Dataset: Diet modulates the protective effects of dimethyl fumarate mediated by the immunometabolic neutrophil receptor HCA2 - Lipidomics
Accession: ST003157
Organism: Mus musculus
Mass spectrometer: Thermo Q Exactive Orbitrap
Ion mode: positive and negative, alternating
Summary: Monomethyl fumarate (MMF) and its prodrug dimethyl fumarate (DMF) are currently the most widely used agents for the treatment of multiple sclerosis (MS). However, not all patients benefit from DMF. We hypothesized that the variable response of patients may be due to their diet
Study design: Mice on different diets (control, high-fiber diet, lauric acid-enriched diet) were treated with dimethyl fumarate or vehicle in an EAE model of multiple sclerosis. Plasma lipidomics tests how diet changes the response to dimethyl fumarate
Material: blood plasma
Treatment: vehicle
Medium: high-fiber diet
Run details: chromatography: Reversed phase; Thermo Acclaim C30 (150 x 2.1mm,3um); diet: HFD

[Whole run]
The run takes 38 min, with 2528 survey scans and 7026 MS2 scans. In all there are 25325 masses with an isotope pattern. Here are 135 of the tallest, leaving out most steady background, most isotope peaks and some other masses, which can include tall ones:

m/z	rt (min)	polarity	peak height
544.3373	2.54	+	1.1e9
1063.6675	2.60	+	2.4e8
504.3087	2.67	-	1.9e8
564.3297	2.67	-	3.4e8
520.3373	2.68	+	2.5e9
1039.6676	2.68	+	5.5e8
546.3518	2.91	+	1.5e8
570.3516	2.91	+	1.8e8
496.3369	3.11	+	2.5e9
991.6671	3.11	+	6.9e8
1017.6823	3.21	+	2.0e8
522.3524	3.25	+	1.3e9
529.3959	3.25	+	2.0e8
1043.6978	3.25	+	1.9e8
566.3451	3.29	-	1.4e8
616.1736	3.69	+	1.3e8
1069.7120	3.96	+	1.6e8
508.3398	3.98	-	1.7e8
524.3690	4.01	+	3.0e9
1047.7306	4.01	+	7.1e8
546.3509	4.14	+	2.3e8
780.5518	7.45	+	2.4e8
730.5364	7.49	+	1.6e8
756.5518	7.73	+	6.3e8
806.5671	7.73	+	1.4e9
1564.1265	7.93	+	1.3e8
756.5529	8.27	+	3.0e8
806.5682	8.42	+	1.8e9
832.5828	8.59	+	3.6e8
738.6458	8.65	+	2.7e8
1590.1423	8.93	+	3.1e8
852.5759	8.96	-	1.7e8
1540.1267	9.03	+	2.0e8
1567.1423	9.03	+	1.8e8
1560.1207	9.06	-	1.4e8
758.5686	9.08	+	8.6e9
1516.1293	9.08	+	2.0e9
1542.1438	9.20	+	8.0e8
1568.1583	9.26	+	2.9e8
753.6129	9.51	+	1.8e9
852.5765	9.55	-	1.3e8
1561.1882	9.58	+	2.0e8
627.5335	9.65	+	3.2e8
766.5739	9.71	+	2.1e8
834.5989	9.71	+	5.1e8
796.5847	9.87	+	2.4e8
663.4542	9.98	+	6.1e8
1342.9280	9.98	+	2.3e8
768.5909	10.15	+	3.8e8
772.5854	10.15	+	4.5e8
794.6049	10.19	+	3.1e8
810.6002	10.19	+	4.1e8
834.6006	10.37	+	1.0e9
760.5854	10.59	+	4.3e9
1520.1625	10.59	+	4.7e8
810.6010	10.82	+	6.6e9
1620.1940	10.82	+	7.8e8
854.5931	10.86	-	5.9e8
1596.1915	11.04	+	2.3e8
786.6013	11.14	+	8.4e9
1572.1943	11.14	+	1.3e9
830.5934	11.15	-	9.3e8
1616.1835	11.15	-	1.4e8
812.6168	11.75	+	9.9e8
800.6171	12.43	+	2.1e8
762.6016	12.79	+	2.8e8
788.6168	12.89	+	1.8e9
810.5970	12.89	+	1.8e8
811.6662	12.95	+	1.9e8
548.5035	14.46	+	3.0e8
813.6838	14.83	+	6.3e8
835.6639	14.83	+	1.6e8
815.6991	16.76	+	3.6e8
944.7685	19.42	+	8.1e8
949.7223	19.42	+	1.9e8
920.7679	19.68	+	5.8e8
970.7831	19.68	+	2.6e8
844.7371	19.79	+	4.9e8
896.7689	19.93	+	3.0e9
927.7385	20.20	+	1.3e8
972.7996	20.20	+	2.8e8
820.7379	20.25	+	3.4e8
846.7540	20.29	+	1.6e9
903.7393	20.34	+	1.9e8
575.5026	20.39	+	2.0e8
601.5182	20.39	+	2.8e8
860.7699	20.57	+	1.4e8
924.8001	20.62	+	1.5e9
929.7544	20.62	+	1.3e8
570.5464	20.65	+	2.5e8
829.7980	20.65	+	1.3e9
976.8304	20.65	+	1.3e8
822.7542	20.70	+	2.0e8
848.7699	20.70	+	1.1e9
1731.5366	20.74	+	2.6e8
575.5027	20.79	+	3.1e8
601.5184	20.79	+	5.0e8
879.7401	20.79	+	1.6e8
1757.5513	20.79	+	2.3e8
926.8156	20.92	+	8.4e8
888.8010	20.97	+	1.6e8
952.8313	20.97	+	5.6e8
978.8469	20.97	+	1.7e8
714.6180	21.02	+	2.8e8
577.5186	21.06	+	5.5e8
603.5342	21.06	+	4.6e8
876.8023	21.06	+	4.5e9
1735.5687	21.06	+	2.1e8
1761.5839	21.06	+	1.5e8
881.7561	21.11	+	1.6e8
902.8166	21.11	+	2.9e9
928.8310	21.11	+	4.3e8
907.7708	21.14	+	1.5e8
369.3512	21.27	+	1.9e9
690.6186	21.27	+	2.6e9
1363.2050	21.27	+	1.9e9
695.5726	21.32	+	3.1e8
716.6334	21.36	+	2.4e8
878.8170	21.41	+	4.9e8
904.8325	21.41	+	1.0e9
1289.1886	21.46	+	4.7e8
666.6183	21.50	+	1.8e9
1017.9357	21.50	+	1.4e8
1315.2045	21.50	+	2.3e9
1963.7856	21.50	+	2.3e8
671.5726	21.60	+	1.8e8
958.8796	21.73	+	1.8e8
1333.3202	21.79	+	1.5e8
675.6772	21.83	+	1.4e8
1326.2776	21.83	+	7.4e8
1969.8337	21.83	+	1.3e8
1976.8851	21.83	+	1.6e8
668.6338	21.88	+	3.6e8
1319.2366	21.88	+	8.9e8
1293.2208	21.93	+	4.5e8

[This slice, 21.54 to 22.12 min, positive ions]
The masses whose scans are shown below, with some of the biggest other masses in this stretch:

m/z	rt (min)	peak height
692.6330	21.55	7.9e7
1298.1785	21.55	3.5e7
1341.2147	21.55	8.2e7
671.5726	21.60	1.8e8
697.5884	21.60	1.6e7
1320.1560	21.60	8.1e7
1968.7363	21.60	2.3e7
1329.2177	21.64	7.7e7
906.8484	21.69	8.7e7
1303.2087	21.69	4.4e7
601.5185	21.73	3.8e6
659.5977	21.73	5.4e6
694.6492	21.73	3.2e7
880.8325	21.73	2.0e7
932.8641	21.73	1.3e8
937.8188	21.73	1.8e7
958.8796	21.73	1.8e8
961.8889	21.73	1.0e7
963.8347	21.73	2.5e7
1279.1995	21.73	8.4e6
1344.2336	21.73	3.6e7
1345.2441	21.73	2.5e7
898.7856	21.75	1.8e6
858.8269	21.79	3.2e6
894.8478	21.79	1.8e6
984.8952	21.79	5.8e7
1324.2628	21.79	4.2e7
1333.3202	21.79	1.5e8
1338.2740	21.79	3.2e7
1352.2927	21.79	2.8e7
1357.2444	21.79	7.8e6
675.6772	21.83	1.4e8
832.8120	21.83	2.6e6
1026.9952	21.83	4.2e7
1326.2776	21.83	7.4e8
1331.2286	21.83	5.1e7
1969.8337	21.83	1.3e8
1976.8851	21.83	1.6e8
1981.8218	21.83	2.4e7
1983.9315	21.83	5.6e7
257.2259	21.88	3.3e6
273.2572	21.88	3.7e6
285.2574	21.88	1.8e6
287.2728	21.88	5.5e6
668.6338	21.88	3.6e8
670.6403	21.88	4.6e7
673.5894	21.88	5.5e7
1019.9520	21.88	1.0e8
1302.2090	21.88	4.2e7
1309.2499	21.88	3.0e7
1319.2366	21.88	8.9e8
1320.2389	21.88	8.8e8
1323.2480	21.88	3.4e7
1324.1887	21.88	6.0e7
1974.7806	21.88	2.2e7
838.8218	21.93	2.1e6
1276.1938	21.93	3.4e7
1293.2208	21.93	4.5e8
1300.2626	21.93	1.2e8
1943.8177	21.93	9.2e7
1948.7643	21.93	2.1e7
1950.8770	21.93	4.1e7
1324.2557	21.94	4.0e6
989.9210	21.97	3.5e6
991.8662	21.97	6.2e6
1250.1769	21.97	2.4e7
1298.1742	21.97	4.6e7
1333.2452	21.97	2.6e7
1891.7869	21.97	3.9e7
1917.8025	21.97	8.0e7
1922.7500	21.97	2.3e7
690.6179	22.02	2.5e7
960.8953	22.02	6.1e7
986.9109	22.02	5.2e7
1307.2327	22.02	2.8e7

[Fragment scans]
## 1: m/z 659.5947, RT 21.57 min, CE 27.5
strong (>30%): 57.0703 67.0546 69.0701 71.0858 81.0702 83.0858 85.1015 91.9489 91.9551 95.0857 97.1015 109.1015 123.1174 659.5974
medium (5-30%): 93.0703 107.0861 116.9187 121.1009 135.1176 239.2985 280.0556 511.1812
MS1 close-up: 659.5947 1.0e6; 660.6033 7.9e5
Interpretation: C43H79O4+; most likely C43H80O5 as [M+H-H2O]+. No structure assigned.
Peak formulas, by exact mass:
  659.5974: precursor
  135.1176: C10H15+
  123.1174: C9H15+
  121.1009: C9H13+
  109.1015: C8H13+
  107.0861: C8H11+
  97.1015: C7H13+
  95.0857: C7H11+
  93.0703: C7H9+
  85.1015: C6H13+
  83.0858: C6H11+
  81.0702: C6H9+
  71.0858: C5H11+
  69.0701: C5H9+
  67.0546: C5H7+
  57.0703: C4H9+

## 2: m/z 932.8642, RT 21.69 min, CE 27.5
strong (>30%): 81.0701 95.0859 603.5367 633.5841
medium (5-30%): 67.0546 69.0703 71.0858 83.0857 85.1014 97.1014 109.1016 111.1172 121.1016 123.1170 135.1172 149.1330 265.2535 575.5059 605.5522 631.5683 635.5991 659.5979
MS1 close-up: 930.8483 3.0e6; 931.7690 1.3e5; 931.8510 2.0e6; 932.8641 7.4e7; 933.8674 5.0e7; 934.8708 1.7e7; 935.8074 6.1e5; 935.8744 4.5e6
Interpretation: [M+NH4]+ of TG 56:2, C59H110O6 (rule-based lipid annotation).
Peak formulas, by exact mass:
  659.5979: C43H79O4+
  635.5991: C41H79O4+
  633.5841: C41H77O4+
  631.5683: C41H75O4+
  605.5522: C39H73O4+
  603.5367: C39H71O4+
  575.5059: C37H67O4+
  265.2535: C18H33O+
  149.1330: C11H17+
  135.1172: C10H15+
  123.1170: C9H15+
  121.1016: C9H13+
  111.1172: C8H15+
  109.1016: C8H13+
  97.1014: C7H13+
  95.0859: C7H11+
  85.1014: C6H13+
  83.0857: C6H11+
  81.0701: C6H9+
  71.0858: C5H11+
  69.0703: C5H9+
  67.0546: C5H7+

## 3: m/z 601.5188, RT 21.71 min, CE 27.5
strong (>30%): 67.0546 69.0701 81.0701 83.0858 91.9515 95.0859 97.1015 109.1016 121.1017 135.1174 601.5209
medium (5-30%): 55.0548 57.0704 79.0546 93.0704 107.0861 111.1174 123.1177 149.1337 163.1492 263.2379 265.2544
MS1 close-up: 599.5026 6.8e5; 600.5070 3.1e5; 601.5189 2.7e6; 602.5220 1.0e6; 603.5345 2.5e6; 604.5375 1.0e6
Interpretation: C39H69O4+; most likely C39H70O5 as [M+H-H2O]+. No structure assigned. Class: Glycerolipids.
Peak formulas, by exact mass:
  601.5209: precursor
  265.2544: C18H33O+
  263.2379: C18H31O+
  163.1492: C12H19+
  149.1337: C11H17+
  135.1174: C10H15+
  123.1177: C9H15+
  121.1017: C9H13+
  111.1174: C8H15+
  109.1016: C8H13+
  107.0861: C8H11+
  97.1015: C7H13+
  95.0859: C7H11+
  93.0704: C7H9+
  83.0858: C6H11+
  81.0701: C6H9+
  79.0546: C6H7+
  69.0701: C5H9+
  67.0546: C5H7+
  57.0704: C4H9+
  55.0548: C4H7+

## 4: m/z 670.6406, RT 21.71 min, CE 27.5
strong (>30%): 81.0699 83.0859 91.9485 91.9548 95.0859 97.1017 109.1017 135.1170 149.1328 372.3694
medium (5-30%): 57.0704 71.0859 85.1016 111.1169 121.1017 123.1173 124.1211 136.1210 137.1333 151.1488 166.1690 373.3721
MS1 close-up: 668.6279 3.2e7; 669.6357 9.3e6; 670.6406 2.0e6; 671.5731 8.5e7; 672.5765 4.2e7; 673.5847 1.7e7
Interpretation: Fragments with one fitting formula: 151.1488 C11H19+, 149.1328 C11H17+, 137.1333 C10H17+, 135.1170 C10H15+, 123.1173 C9H15+, 121.1017 C9H13+, 111.1169 C8H15+, 109.1017 C8H13+, 97.1017 C7H13+, 95.0859 C7H11+, 85.1016 C6H13+, 83.0859 C6H11+, 81.0699 C6H9+, 71.0859 C5H11+, 57.0704 C4H9+.

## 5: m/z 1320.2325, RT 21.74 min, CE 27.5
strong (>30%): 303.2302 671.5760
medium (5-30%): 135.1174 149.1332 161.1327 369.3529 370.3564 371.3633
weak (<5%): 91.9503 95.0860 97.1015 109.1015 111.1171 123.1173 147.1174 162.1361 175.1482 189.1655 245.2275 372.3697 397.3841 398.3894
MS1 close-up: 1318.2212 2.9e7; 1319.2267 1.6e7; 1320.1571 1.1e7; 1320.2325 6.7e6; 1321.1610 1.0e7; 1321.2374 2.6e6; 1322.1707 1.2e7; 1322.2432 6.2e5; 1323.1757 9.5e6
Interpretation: Fragments with one fitting formula: 161.1327 C12H17+, 149.1332 C11H17+, 135.1174 C10H15+. The spectrum may be mixed.

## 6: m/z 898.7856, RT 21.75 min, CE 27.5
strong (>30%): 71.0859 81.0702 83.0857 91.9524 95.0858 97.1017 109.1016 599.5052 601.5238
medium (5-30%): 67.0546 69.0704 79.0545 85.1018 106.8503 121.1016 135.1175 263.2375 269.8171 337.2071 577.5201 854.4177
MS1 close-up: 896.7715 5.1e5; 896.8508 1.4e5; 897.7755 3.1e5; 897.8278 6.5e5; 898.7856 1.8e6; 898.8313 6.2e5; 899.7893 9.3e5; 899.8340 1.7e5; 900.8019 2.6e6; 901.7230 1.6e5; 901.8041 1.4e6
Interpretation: Lipid: TG 54:5 (C57H100O6, [M+NH4]+).
Peak formulas, by exact mass:
  601.5238: C39H69O4+
  599.5052: C39H67O4+
  577.5201: C37H69O4+
  263.2375: C18H31O+
  135.1175: C10H15+
  121.1016: C9H13+
  109.1016: C8H13+
  97.1017: C7H13+
  95.0858: C7H11+
  85.1018: C6H13+
  83.0857: C6H11+
  81.0702: C6H9+
  79.0545: C6H7+
  71.0859: C5H11+
  69.0704: C5H9+
  67.0546: C5H7+

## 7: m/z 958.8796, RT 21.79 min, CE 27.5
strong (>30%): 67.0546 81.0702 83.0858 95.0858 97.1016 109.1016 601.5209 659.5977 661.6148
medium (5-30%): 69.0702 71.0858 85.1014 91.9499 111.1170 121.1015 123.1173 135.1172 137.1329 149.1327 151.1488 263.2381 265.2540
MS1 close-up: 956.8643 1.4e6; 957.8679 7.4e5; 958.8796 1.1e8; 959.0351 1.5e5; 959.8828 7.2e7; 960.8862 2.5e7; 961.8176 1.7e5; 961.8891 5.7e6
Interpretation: triacylglycerol; TG 58:3; C61H112O6; [M+NH4]+.
Peak formulas, by exact mass:
  661.6148: C43H81O4+
  659.5977: C43H79O4+
  601.5209: C39H69O4+
  265.2540: C18H33O+
  263.2381: C18H31O+
  151.1488: C11H19+
  149.1327: C11H17+
  137.1329: C10H17+
  135.1172: C10H15+
  123.1173: C9H15+
  121.1015: C9H13+
  111.1170: C8H15+
  109.1016: C8H13+
  97.1016: C7H13+
  95.0858: C7H11+
  85.1014: C6H13+
  83.0858: C6H11+
  81.0702: C6H9+
  71.0858: C5H11+
  69.0702: C5H9+
  67.0546: C5H7+

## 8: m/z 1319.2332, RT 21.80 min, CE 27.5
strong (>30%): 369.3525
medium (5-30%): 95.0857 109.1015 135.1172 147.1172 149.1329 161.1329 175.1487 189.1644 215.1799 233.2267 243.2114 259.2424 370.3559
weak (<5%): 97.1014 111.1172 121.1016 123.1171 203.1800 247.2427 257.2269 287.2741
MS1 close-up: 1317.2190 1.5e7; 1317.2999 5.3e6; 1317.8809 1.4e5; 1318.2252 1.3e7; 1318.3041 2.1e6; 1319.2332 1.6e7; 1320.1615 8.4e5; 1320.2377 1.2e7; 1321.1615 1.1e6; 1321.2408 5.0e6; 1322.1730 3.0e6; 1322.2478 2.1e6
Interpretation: Likely the lipid CE 18:1 (C45H78O2, [2M+NH4]+). Another ion of the same compound would help confirm this.
Peak formulas, by exact mass:
  369.3525: C27H45+
  287.2741: C21H35+
  259.2424: C19H31+
  257.2269: C19H29+
  243.2114: C18H27+
  233.2267: C17H29+
  215.1799: C16H23+
  203.1800: C15H23+
  189.1644: C14H21+
  175.1487: C13H19+
  161.1329: C12H17+
  149.1329: C11H17+
  147.1172: C11H15+
  135.1172: C10H15+
  123.1171: C9H15+
  121.1016: C9H13+
  109.1015: C8H13+
  95.0857: C7H11+

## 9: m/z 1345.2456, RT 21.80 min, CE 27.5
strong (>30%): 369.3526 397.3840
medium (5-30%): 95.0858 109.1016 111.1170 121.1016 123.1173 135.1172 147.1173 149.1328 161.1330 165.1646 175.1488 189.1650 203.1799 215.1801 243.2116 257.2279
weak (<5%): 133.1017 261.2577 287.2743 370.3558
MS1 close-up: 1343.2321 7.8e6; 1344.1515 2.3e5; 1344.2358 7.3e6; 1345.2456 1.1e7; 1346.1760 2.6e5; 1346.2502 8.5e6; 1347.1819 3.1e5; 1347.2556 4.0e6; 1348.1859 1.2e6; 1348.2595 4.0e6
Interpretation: Fragments with one fitting formula: 165.1646 C12H21+, 161.1330 C12H17+, 149.1328 C11H17+, 147.1173 C11H15+, 135.1172 C10H15+, 123.1173 C9H15+, 121.1016 C9H13+, 111.1170 C8H15+, 109.1016 C8H13+, 95.0858 C7H11+.

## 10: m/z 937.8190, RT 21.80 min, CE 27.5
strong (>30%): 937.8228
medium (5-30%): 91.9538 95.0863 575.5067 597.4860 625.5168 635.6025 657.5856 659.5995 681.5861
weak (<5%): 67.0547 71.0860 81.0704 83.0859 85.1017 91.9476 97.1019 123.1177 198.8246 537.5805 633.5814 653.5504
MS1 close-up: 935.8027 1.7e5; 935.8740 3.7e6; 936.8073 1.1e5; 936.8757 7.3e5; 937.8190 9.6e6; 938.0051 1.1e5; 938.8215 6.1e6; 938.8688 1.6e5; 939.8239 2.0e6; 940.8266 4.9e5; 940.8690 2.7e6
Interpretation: Appears at about the same time as scan 2, and the two masses fit one molecule, C59H110O6, as [M+NH4]+ there and [M+Na]+ here. The ion is then C59H110NaO6+.
Peak formulas, by exact mass:
  937.8228: precursor
  681.5861: C43H78NaO4+
  653.5504: C41H74NaO4+
  635.6025: C41H79O4+
  625.5168: C39H70NaO4+
  597.4860: C37H66NaO4+
  123.1177: C9H15+
  97.1019: C7H13+
  95.0863: C7H11+
  85.1017: C6H13+
  83.0859: C6H11+
  81.0704: C6H9+
  71.0860: C5H11+
  67.0547: C5H7+

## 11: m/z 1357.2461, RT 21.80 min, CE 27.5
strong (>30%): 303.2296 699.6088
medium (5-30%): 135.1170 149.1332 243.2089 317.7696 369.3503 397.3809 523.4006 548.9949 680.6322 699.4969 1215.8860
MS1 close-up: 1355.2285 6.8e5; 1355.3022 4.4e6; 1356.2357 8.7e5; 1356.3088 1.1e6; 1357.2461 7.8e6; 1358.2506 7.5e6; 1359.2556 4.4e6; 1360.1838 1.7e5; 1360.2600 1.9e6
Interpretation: Fragments with one fitting formula: 149.1332 C11H17+, 135.1170 C10H15+.

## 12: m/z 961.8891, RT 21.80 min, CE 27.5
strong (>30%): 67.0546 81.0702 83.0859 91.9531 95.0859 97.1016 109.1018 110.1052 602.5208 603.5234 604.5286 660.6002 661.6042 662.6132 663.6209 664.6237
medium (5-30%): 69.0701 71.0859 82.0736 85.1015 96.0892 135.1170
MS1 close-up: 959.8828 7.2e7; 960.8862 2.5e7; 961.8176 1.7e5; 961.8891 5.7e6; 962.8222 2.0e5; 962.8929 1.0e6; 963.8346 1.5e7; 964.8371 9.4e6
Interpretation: Ion formula probably C60H117N2O6+. Another ion of the same compound would help confirm this.
Peak formulas, by exact mass:
  664.6237: C42H82NO4+
  662.6132: C42H80NO4+
  604.5286: C38H70NO4+
  135.1170: C10H15+
  109.1018: C8H13+
  97.1016: C7H13+
  95.0859: C7H11+
  85.1015: C6H13+
  83.0859: C6H11+
  81.0702: C6H9+
  71.0859: C5H11+
  69.0701: C5H9+
  67.0546: C5H7+

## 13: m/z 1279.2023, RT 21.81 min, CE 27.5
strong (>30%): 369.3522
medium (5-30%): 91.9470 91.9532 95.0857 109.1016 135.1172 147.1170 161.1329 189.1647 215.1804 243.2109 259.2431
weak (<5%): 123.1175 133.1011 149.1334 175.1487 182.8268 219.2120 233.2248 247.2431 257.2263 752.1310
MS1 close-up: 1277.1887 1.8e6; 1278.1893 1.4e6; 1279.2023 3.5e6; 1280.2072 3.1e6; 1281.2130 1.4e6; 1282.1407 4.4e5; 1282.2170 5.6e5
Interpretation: Fragments with one fitting formula: 161.1329 C12H17+, 147.1170 C11H15+, 135.1172 C10H15+, 109.1016 C8H13+, 95.0857 C7H11+.

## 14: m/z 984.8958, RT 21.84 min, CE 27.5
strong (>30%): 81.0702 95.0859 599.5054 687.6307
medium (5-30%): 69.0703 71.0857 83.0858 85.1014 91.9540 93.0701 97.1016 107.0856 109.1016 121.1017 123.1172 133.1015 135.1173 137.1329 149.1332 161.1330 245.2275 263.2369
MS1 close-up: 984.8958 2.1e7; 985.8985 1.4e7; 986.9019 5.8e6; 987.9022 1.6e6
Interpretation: [M+NH4]+ of TG 60:4, C63H114O6 (rule-based lipid annotation).
Peak formulas, by exact mass:
  687.6307: C45H83O4+
  599.5054: C39H67O4+
  263.2369: C18H31O+
  245.2275: C18H29+
  161.1330: C12H17+
  149.1332: C11H17+
  137.1329: C10H17+
  135.1173: C10H15+
  133.1015: C10H13+
  123.1172: C9H15+
  121.1017: C9H13+
  109.1016: C8H13+
  107.0856: C8H11+
  97.1016: C7H13+
  95.0859: C7H11+
  93.0701: C7H9+
  85.1014: C6H13+
  83.0858: C6H11+
  81.0702: C6H9+
  71.0857: C5H11+
  69.0703: C5H9+

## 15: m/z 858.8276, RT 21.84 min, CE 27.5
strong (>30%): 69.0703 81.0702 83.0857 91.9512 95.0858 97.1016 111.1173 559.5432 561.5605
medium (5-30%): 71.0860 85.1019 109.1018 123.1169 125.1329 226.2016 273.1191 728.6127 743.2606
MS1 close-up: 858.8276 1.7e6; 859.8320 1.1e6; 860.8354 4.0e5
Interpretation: Ion formula probably C56H108NO4+. Another ion of the same compound would help confirm this.
Peak formulas, by exact mass:
  561.5605: C38H73O2+
  559.5432: C38H71O2+
  125.1329: C9H17+
  123.1169: C9H15+
  111.1173: C8H15+
  109.1018: C8H13+
  97.1016: C7H13+
  95.0858: C7H11+
  85.1019: C6H13+
  83.0857: C6H11+
  81.0702: C6H9+
  71.0860: C5H11+
  69.0703: C5H9+

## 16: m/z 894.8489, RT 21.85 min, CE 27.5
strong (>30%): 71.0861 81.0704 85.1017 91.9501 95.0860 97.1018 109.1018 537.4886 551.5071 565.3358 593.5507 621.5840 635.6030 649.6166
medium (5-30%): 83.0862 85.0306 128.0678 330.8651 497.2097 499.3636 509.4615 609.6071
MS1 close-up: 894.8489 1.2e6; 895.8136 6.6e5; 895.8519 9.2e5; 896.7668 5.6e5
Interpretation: The ion is C56H112NO6+. Class: Glycerolipids.
Peak formulas, by exact mass:
  649.6166: C42H81O4+
  635.6030: C41H79O4+
  621.5840: C40H77O4+
  593.5507: C38H73O4+
  551.5071: C35H67O4+
  537.4886: C34H65O4+
  509.4615: C32H61O4+
  109.1018: C8H13+
  97.1018: C7H13+
  95.0860: C7H11+
  85.1017: C6H13+
  83.0862: C6H11+
  81.0704: C6H9+
  71.0861: C5H11+

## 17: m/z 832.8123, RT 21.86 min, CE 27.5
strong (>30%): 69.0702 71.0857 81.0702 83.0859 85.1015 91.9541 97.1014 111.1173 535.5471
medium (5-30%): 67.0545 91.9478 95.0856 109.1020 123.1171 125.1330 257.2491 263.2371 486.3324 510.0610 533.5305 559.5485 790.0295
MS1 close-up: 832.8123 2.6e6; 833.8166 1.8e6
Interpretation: Ion formula probably C54H106NO4+.
Peak formulas, by exact mass:
  559.5485: C38H71O2+
  535.5471: C36H71O2+
  533.5305: C36H69O2+
  263.2371: C18H31O+
  257.2491: C16H33O2+
  125.1330: C9H17+
  123.1171: C9H15+
  111.1173: C8H15+
  109.1020: C8H13+
  97.1014: C7H13+
  95.0856: C7H11+
  85.1015: C6H13+
  83.0859: C6H11+
  81.0702: C6H9+
  71.0857: C5H11+
  69.0702: C5H9+
  67.0545: C5H7+

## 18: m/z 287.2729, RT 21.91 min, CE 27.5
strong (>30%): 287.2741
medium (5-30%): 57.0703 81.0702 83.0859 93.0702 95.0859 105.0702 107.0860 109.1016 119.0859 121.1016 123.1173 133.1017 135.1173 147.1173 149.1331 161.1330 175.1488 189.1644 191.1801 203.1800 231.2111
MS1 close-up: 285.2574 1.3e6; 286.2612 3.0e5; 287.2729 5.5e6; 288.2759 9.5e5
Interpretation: The ion is C21H35+.
Peak formulas, by exact mass:
  287.2741: precursor
  231.2111: C17H27+ (C4H8 lost)
  203.1800: C15H23+ (C6H12 lost)
  191.1801: C14H23+ (C7H12 lost)
  189.1644: C14H21+ (C7H14 lost)
  175.1488: C13H19+
  161.1330: C12H17+
  149.1331: C11H17+
  147.1173: C11H15+
  135.1173: C10H15+
  133.1017: C10H13+
  123.1173: C9H15+
  121.1016: C9H13+
  119.0859: C9H11+
  109.1016: C8H13+
  107.0860: C8H11+
  105.0702: C8H9+
  95.0859: C7H11+
  93.0702: C7H9+
  83.0859: C6H11+
  81.0702: C6H9+
  57.0703: C4H9+

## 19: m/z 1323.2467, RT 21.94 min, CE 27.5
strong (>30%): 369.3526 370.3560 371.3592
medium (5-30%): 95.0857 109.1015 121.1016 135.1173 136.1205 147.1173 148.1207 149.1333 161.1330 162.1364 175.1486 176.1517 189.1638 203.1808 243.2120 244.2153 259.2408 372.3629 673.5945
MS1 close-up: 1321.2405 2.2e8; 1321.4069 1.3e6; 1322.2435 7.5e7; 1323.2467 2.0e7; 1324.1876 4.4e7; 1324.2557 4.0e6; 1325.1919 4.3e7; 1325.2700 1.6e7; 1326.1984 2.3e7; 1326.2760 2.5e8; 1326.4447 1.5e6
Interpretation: Fragments with one fitting formula: 161.1330 C12H17+, 149.1333 C11H17+, 147.1173 C11H15+, 135.1173 C10H15+, 121.1016 C9H13+, 109.1015 C8H13+, 95.0857 C7H11+.

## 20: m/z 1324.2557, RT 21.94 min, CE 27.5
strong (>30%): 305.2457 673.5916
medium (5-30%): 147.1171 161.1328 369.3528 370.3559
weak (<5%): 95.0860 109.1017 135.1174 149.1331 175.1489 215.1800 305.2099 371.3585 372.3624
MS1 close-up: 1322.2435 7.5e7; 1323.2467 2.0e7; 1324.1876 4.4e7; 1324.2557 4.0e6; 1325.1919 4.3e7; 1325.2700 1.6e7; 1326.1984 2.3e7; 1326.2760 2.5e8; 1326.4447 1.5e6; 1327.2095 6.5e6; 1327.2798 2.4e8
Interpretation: Fragments with one fitting formula: 161.1328 C12H17+, 147.1171 C11H15+. The spectrum may be mixed.

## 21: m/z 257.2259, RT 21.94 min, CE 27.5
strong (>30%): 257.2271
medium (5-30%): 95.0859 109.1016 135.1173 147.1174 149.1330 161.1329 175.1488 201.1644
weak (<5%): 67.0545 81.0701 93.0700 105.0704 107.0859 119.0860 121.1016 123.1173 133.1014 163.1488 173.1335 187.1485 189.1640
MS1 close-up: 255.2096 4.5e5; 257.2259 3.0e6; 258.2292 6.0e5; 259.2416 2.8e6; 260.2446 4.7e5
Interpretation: The ion is C19H29+. Class: Steroids and steroid derivatives.
Peak formulas, by exact mass:
  257.2271: precursor
  201.1644: C15H21+ (C4H8 lost)
  189.1640: C14H21+ (C5H8 lost)
  187.1485: C14H19+ (C5H10 lost)
  175.1488: C13H19+ (C6H10 lost)
  173.1335: C13H17+ (C6H12 lost)
  163.1488: C12H19+ (C7H10 lost)
  161.1329: C12H17+ (C7H12 lost)
  149.1330: C11H17+
  147.1174: C11H15+
  135.1173: C10H15+
  133.1014: C10H13+
  123.1173: C9H15+
  121.1016: C9H13+
  119.0860: C9H11+
  109.1016: C8H13+
  107.0859: C8H11+
  105.0704: C8H9+
  95.0859: C7H11+
  93.0700: C7H9+
  81.0701: C6H9+
  67.0545: C5H7+
Possible structures (probability):
  Androstane-3,17-diol, CC12CCC3C(CCC4CC(O)CCC43C)C1CCC2O as [M+H-2H2O]+, p=0.17
  CC12CCCC1C1CC=C3CC(O)CCC3(C)C1CC2 as [M+H-H2O]+, p=0.09
  CC12CCCC=C1CCC1C2CCC2(C)C(O)CCC12 as [M+H-H2O]+, p=0.09
  something else, p=0.65

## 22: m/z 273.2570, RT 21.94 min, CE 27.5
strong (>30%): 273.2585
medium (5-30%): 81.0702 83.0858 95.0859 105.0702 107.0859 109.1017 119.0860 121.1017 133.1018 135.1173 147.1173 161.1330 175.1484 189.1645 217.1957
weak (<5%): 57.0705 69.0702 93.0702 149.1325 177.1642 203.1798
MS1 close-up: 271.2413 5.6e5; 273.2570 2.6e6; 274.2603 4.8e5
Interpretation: The ion is C20H33+.
Peak formulas, by exact mass:
  273.2585: precursor
  217.1957: C16H25+ (C4H8 lost)
  203.1798: C15H23+ (C5H10 lost)
  189.1645: C14H21+ (C6H12 lost)
  177.1642: C13H21+ (C7H12 lost)
  175.1484: C13H19+ (C7H14 lost)
  161.1330: C12H17+
  149.1325: C11H17+
  147.1173: C11H15+
  135.1173: C10H15+
  133.1018: C10H13+
  121.1017: C9H13+
  119.0860: C9H11+
  109.1017: C8H13+
  107.0859: C8H11+
  105.0702: C8H9+
  95.0859: C7H11+
  93.0702: C7H9+
  83.0858: C6H11+
  81.0702: C6H9+
  69.0702: C5H9+
  57.0705: C4H9+

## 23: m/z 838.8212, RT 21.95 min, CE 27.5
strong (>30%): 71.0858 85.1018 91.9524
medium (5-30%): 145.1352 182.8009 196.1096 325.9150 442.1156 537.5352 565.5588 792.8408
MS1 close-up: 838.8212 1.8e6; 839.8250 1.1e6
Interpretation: Ion formula probably C53H108NO5+. Much of the strong signal is not assigned to this ion.

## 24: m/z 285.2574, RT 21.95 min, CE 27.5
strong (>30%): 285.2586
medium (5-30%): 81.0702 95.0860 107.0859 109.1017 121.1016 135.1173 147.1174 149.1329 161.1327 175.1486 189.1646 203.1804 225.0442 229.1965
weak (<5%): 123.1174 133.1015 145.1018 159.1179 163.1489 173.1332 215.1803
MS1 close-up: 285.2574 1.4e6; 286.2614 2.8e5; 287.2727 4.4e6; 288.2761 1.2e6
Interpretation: The ion is C21H33+. Class: Steroids and steroid derivatives.
Peak formulas, by exact mass:
  285.2586: precursor
  229.1965: C17H25+ (C4H8 lost)
  215.1803: C16H23+ (C5H10 lost)
  203.1804: C15H23+ (C6H10 lost)
  189.1646: C14H21+ (C7H12 lost)
  175.1486: C13H19+
  173.1332: C13H17+
  163.1489: C12H19+
  161.1327: C12H17+
  159.1179: C12H15+
  149.1329: C11H17+
  147.1174: C11H15+
  145.1018: C11H13+
  135.1173: C10H15+
  133.1015: C10H13+
  123.1174: C9H15+
  121.1016: C9H13+
  109.1017: C8H13+
  107.0859: C8H11+
  95.0860: C7H11+
  81.0702: C6H9+
Possible structures (probability):
  pregnanediol, CC(O)C1CCC2C3CCC4CC(O)CCC4(C)C3CCC12C as [M+H-2H2O]+, p=0.45
  5alpha-pregnene-3beta-ol, C=CC1CCC2C3CCC4CC(O)CCC4(C)C3CCC12C as [M+H-H2O]+, p=0.04
  something else, p=0.51

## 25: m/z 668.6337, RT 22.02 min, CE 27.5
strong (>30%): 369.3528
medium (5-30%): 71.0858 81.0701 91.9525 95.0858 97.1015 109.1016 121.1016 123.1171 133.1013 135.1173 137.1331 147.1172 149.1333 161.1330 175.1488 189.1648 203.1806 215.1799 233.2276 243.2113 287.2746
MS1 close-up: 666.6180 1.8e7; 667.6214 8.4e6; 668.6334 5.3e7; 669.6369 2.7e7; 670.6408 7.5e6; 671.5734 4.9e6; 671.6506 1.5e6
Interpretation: This mass peaks at the same time as that of scan 8, and the two masses fit one molecule, C45H78O2, as [2M+NH4]+ there and [M+NH4]+ here. Level 3: CE 18:1 | C45H78O2 | [M+NH4]+.
Peak formulas, by exact mass:
  369.3528: C27H45+
  287.2746: C21H35+
  243.2113: C18H27+
  233.2276: C17H29+
  215.1799: C16H23+
  203.1806: C15H23+
  189.1648: C14H21+
  175.1488: C13H19+
  161.1330: C12H17+
  149.1333: C11H17+
  147.1172: C11H15+
  137.1331: C10H17+
  135.1173: C10H15+
  133.1013: C10H13+
  123.1171: C9H15+
  121.1016: C9H13+
  109.1016: C8H13+
  97.1015: C7H13+
  95.0858: C7H11+
  81.0701: C6H9+
  71.0858: C5H11+

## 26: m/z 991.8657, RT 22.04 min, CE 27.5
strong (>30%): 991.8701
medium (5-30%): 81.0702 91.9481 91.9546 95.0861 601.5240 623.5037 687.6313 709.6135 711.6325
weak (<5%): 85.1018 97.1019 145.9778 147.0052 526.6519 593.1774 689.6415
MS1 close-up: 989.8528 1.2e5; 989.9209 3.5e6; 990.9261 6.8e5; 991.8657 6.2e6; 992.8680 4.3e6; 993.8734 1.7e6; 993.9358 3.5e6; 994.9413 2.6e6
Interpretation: Ion formula probably C63H116NaO6+.
Peak formulas, by exact mass:
  991.8701: precursor
  623.5037: C39H68NaO4+
  601.5240: C39H69O4+
  147.0052: C6H4NaO3+
  97.1019: C7H13+
  95.0861: C7H11+
  85.1018: C6H13+
  81.0702: C6H9+

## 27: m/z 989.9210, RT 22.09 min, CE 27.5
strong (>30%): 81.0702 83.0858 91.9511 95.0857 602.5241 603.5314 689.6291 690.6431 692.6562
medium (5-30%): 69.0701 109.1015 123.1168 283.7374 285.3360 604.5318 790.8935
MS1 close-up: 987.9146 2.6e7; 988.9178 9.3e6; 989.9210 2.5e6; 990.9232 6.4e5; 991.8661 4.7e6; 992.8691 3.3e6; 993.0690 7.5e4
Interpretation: Ion formula probably C62H121N2O6+. Another ion of the same compound would help confirm this.
Peak formulas, by exact mass:
  692.6562: C44H86NO4+
  690.6431: C44H84NO4+
  604.5318: C38H70NO4+
  603.5314: C34H71N2O6+
  123.1168: C9H15+
  109.1015: C8H13+
  95.0857: C7H11+
  83.0858: C6H11+
  81.0702: C6H9+
  69.0701: C5H9+

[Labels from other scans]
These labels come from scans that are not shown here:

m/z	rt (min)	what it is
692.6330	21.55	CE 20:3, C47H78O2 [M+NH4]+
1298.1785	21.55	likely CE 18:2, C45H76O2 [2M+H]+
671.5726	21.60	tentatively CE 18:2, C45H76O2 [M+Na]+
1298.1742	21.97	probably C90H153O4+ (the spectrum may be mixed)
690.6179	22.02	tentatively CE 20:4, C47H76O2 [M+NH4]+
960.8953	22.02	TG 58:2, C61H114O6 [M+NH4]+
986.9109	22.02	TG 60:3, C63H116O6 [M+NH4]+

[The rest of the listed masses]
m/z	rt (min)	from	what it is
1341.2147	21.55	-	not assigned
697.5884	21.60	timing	probably [M+Na]+ of the molecule that gives 692.6330 (CE 20:3)
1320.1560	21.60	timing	probably [2M+Na]+ of the molecule that gives 1298.1785 (likely CE 18:2)
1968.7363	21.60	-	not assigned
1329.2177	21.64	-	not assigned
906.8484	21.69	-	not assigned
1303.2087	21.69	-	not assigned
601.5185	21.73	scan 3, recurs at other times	probably C39H70O5 [M+H-H2O]+ (perhaps background, or a peak's tail)
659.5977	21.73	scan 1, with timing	C43H79O4+, probably an in-source fragment of the molecule that gives 958.8796 (TG 58:3)
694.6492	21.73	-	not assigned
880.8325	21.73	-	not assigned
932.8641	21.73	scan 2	TG 56:2, C59H110O6 [M+NH4]+
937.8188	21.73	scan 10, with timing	probably [M+Na]+ of the molecule that gives 932.8641 (TG 56:2)
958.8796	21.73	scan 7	TG 58:3, C61H112O6 [M+NH4]+
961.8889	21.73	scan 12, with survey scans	probably an isotope peak of 958.8796, and not the ion that its scan alone suggests
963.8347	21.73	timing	probably [M+Na]+ of the molecule that gives 958.8796 (TG 58:3)
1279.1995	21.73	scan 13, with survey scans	probably an isotope peak of 1277.1886
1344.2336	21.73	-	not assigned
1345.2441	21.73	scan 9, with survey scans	probably an isotope peak of 1344.2336
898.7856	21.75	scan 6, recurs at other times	TG 54:5, C57H100O6 [M+NH4]+ (perhaps background, or a peak's tail)
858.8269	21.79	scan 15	tentatively C56H108NO4+
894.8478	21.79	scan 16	C56H112NO6+
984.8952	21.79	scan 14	TG 60:4, C63H114O6 [M+NH4]+
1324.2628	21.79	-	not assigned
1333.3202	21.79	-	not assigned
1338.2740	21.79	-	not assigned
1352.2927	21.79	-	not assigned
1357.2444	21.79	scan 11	not assigned
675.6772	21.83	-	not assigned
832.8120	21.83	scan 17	tentatively C54H106NO4+
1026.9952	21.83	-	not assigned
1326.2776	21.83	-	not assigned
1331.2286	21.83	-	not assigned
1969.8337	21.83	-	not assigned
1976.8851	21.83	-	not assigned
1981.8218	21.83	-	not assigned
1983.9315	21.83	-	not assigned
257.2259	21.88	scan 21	C19H29+
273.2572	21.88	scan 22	C20H33+
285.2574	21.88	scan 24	C21H33+
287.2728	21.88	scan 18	C21H35+
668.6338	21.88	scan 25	CE 18:1, C45H78O2 [M+NH4]+
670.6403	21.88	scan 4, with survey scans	probably an isotope peak of 668.6338
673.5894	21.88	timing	probably [M+Na]+ of the molecule that gives 668.6338 (CE 18:1)
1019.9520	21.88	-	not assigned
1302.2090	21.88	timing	probably [2M+H]+ of the molecule that gives 668.6338 (CE 18:1)
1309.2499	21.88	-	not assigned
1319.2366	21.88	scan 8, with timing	probably [2M+NH4]+ of the molecule that gives 668.6338 (CE 18:1)
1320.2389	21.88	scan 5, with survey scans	probably an isotope peak of 1319.2366
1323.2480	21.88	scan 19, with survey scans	probably an isotope peak of 1319.2366
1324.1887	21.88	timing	probably [2M+Na]+ of the molecule that gives 668.6338 (CE 18:1)
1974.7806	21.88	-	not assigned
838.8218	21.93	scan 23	tentatively C53H108NO5+ (the spectrum may be mixed)
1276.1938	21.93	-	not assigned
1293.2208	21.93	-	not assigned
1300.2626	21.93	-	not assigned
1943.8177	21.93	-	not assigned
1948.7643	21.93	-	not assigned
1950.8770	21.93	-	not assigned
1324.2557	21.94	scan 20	not assigned
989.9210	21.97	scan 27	tentatively C62H121N2O6+
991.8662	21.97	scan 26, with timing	probably [M+Na]+ of the molecule that gives 986.9109 (TG 60:3)
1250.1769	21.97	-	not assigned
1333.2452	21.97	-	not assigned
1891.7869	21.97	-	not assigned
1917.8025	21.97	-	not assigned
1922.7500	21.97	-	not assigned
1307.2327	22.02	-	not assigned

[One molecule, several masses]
- At 21.55 min, 2 masses probably come from one molecule, CE 20:3 (C47H78O2): 692.6330 [M+NH4]+ and 697.5884 [M+Na]+.
- At 21.55 min, 2 masses probably come from one molecule, likely CE 18:2 (C45H76O2): 1298.1785 [2M+H]+ and 1320.1560 [2M+Na]+.
- At 21.73 min, 3 masses probably come from one molecule, TG 58:3 (C61H112O6): 958.8796 [M+NH4]+, 963.8347 [M+Na]+ and 659.5977 fragment.
- At 21.73 min, 2 masses probably come from one molecule, TG 56:2 (C59H110O6): 932.8641 [M+NH4]+ and 937.8188 [M+Na]+.
- At 21.88 min, 5 masses probably come from one molecule, CE 18:1 (C45H78O2): 668.6338 [M+NH4]+, 673.5894 [M+Na]+, 1302.2090 [2M+H]+, 1324.1887 [2M+Na]+ and 1319.2366 [2M+NH4]+.
- At 22.02 min, 2 masses probably come from one molecule, TG 60:3 (C63H116O6): 986.9109 [M+NH4]+ and 991.8662 [M+Na]+.